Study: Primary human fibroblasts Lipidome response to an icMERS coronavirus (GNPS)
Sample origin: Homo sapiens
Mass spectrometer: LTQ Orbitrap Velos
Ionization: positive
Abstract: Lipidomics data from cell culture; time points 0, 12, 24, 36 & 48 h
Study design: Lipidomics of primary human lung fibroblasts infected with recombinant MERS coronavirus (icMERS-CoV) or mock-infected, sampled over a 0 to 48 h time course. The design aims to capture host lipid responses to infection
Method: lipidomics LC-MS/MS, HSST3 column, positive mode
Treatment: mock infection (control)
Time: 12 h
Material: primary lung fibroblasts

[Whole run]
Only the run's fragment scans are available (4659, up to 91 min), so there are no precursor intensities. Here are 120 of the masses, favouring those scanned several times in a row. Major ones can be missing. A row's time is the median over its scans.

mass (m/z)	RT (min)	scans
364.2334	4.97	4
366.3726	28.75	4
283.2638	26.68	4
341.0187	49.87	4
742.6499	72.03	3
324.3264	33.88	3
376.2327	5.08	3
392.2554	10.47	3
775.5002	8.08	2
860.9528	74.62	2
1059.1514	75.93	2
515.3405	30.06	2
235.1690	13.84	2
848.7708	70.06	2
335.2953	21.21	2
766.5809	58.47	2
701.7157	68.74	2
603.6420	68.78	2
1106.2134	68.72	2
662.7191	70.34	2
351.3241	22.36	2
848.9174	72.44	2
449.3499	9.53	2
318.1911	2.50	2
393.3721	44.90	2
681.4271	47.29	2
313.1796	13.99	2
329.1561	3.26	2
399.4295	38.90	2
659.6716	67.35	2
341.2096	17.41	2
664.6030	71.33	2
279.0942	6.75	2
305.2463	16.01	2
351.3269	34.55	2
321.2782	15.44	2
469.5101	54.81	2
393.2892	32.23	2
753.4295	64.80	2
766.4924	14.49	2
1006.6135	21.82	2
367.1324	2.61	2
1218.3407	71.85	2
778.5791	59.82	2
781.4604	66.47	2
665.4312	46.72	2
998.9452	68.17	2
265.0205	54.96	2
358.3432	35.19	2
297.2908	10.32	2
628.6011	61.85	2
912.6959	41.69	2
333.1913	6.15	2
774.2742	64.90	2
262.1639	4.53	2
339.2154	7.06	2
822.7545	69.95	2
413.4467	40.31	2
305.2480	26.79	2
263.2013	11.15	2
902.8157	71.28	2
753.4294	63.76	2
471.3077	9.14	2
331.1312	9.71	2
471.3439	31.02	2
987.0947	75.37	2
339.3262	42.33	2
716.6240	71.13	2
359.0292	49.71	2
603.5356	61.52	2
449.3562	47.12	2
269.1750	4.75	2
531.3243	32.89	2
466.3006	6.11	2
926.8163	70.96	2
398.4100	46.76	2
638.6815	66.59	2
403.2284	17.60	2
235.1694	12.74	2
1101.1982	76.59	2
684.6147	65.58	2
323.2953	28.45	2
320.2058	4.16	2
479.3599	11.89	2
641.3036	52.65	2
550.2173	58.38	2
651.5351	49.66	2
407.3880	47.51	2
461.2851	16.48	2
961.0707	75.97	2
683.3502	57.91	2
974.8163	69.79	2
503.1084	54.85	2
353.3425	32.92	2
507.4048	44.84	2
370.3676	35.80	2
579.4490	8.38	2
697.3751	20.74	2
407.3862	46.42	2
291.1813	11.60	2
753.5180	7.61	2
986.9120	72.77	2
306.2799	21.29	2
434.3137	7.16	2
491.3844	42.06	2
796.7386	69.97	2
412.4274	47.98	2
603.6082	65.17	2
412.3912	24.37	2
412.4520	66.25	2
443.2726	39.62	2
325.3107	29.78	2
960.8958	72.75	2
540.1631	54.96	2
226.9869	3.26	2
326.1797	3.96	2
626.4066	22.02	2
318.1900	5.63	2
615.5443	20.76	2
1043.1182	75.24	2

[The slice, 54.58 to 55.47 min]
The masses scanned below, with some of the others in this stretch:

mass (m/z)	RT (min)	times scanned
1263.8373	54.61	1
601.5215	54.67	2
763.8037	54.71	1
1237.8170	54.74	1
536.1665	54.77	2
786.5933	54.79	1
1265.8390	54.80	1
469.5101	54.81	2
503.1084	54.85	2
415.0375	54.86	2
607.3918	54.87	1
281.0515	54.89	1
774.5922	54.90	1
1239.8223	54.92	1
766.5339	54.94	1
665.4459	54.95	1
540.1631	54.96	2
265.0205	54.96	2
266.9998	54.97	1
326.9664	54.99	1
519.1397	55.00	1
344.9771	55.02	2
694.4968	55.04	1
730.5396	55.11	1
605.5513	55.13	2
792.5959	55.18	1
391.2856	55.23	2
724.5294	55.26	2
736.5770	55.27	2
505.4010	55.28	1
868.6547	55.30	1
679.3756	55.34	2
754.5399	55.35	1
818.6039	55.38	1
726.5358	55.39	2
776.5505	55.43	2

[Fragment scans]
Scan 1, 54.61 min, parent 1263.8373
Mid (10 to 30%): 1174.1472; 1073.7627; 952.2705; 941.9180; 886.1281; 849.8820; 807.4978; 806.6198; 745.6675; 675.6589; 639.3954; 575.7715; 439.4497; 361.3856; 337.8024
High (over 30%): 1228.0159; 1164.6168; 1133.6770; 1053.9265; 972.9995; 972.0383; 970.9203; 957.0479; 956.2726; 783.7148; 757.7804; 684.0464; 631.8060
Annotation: Tentative composition C65H126NaO17P2+. Some main peaks are unassigned, so the spectrum may be mixed.

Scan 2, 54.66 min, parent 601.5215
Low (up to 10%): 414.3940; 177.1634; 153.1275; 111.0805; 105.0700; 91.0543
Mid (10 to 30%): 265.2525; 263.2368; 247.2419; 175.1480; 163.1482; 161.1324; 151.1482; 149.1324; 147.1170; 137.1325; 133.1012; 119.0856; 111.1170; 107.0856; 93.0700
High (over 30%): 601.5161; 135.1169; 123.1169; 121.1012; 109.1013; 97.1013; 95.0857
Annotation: C39H69O4+; most likely C39H70O5 as [M+H-H2O]+. No structure assigned. (p = 0.84).
Peak assignments: 601.5161: C39H69O4+ (precursor) | 265.2525: C18H33O+ | 263.2368: C18H31O+ | 247.2419: C18H31+ | 177.1634: C13H21+ | 175.1480: C13H19+ | 163.1482: C12H19+ | 161.1324: C12H17+ | 153.1275: C10H17O+ | 151.1482: C11H19+ | 149.1324: C11H17+ | 147.1170: C11H15+ | 137.1325: C10H17+ | 135.1169: C10H15+ | 133.1012: C10H13+ | 123.1169: C9H15+ | 121.1012: C9H13+ | 119.0856: C9H11+ | 111.1170: C8H15+ | 111.0805: C7H11O+ | 109.1013: C8H13+ | 107.0856: C8H11+ | 105.0700: C8H9+ | 97.1013: C7H13+ | 95.0857: C7H11+ | 93.0700: C7H9+ | 91.0543: C7H7+

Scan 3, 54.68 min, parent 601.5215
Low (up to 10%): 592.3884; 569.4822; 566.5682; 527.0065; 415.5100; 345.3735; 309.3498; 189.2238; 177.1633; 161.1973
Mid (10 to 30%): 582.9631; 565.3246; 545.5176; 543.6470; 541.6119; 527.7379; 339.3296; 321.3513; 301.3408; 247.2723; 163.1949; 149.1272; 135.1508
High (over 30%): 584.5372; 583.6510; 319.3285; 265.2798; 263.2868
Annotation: Tentative composition C39H69O4+. This scan alone may not settle the call.

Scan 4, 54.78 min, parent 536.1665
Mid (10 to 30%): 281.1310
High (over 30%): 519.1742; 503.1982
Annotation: Likely siloxane background ion. This scan alone may not settle the call. (p = 0.93)

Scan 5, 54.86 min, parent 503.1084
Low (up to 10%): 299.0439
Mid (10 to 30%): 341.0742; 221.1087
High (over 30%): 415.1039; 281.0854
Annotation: Likely siloxane background ion. This scan alone may not settle the call. (p = 0.93)

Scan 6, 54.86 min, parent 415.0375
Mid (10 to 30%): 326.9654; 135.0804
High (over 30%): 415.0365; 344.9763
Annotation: Likely inorganic or metal-containing ion. This scan alone may not settle the call. (p = 0.77)

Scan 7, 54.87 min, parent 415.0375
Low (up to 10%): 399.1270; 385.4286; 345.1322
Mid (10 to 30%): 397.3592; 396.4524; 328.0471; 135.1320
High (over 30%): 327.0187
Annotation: Likely inorganic or metal-containing ion. This scan alone may not settle the call. (p = 0.76)

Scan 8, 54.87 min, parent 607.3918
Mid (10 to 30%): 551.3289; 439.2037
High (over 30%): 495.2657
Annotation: C38H56O4P+; most likely C38H55O4P as [M+H]+. No structure assigned. (p = 0.88). Class: Organic phosphoric acids and derivatives.
Structure candidates for C38H55O4P [M+H]+, most likely first: CC(C)(C)c1ccc(OP(=O)(Oc2ccc(C(C)(C)C)cc2C(C)(C)C)Oc2ccc(C(C)(C)C)cc2C(C)(C)C)cc1 (in silico): 0.16 | (2-tert-butylphenyl) bis(2,4-ditert-butylphenyl) phosphate, CC(C)(C)c1ccc(OP(=O)(Oc2ccccc2C(C)(C)C)Oc2ccc(C(C)(C)C)cc2C(C)(C)C)c(C(C)(C)C)c1: 0.04 | none of these: 0.80
Peak assignments: 551.3289: C34H48O4P+ (C4H8 lost) | 495.2657: C30H40O4P+ (C8H16 lost) | 439.2037: C26H32O4P+ (C12H24 lost)

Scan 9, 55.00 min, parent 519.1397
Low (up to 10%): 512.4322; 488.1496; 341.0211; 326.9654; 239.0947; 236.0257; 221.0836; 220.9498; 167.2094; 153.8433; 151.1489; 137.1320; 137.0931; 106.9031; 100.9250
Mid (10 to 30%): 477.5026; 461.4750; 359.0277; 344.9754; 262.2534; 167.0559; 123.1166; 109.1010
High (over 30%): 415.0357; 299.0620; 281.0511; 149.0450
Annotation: Fragments with one fitting formula: 151.1489 C11H19+, 137.1320 C10H17+, 123.1166 C9H15+, 109.1010 C8H13+.

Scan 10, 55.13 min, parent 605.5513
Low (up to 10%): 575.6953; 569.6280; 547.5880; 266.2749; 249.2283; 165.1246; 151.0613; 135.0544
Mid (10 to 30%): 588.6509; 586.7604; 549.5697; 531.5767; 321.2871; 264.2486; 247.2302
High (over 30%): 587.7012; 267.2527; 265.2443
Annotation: Tentative composition C39H73O4+.

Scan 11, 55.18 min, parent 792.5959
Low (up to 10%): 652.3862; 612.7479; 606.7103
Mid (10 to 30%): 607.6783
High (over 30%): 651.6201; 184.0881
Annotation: Tentative composition C46H83NO7P+. This scan alone may not settle the call.

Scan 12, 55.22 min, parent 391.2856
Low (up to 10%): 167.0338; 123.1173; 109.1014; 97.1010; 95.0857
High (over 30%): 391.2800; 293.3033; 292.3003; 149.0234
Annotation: Fragments with one fitting formula: 123.1173 C9H15+, 109.1014 C8H13+, 97.1010 C7H13+, 95.0857 C7H11+.

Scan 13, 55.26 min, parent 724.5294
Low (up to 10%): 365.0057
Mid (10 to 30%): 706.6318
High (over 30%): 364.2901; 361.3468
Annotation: Composition C41H75NO7P+; not identified further. (p = 0.98). Class: Glycerophospholipids. This scan alone may not settle the call.
Peak assignments: 361.3468: C25H45O+

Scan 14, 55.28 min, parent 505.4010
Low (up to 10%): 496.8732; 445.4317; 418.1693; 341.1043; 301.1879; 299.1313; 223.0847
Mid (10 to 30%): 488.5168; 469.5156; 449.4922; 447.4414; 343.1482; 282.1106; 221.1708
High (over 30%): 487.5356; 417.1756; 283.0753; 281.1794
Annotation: Likely siloxane background ion. This scan alone may not settle the call. (p = 0.93)

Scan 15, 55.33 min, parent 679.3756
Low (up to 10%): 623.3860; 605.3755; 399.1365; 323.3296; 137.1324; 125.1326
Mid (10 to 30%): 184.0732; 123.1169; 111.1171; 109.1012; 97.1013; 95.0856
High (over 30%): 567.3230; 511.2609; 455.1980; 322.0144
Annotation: Fragments with one fitting formula: 137.1324 C10H17+, 123.1169 C9H15+, 111.1171 C8H15+, 109.1012 C8H13+, 97.1013 C7H13+, 95.0856 C7H11+.

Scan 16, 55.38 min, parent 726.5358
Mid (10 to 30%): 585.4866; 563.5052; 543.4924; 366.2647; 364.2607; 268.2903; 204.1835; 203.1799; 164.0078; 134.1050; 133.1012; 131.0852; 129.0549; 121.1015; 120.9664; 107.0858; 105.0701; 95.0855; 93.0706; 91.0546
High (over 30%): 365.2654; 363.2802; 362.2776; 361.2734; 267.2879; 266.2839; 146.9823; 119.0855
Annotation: Fragments with one fitting formula: 133.1012 C10H13+, 131.0852 C10H11+, 121.1015 C9H13+, 119.0855 C9H11+, 107.0858 C8H11+, 105.0701 C8H9+, 95.0855 C7H11+, 93.0706 C7H9+, 91.0546 C7H7+. Commonly read as 91.0546 (benzyl or tropylium), though other structures fit.

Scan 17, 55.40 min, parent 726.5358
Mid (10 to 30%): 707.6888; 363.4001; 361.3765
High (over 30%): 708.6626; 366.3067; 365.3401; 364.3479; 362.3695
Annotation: Tentative composition C41H75NO7P+. The selected precursor is its M+2 isotope peak.

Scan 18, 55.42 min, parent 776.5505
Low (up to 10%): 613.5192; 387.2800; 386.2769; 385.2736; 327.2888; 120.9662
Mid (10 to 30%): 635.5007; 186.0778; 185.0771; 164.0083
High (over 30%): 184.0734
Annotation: Tentative composition C45H77NO7P+. The selected precursor is its M+2 isotope peak. (p = 0.62)

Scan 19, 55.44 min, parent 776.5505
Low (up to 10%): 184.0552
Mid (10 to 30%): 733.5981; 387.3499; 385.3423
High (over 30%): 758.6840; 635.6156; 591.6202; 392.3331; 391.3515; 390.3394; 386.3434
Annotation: Tentative composition C45H77NO7P+. The selected precursor is its M+2 isotope peak. (p = 0.71)

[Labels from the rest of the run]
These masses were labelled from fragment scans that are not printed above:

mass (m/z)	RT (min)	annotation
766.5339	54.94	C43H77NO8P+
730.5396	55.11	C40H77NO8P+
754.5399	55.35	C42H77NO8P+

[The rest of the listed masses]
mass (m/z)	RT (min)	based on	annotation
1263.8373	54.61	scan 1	tentatively C65H126NaO17P2+ (the spectrum may be mixed)
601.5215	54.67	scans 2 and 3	probably C39H70O5 [M+H-H2O]+
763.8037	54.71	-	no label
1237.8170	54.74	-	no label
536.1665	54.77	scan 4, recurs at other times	probably a siloxane background ion (perhaps background, or a peak's tail)
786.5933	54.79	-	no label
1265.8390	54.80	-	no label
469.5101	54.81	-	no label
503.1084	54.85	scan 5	probably a siloxane background ion
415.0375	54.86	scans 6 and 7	probably an inorganic or metal-containing ion
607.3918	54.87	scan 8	probably C38H55O4P [M+H]+
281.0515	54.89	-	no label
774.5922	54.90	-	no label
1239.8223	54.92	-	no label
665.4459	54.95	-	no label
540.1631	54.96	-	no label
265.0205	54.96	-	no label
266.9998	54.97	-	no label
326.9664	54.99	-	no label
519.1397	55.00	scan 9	no label
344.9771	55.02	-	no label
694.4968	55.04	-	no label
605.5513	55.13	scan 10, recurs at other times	tentatively C39H73O4+ (perhaps background, or a peak's tail)
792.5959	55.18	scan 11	tentatively C46H83NO7P+
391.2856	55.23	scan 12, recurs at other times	no label (perhaps background, or a peak's tail)
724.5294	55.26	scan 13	probably C41H75NO7P+
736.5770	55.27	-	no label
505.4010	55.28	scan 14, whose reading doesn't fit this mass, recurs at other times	no label (perhaps background, or a peak's tail)
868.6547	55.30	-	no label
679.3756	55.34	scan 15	no label
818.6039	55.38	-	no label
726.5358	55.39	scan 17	perhaps an isotope peak of C41H75NO7P+
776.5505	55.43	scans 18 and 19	perhaps an isotope peak of C45H77NO7P+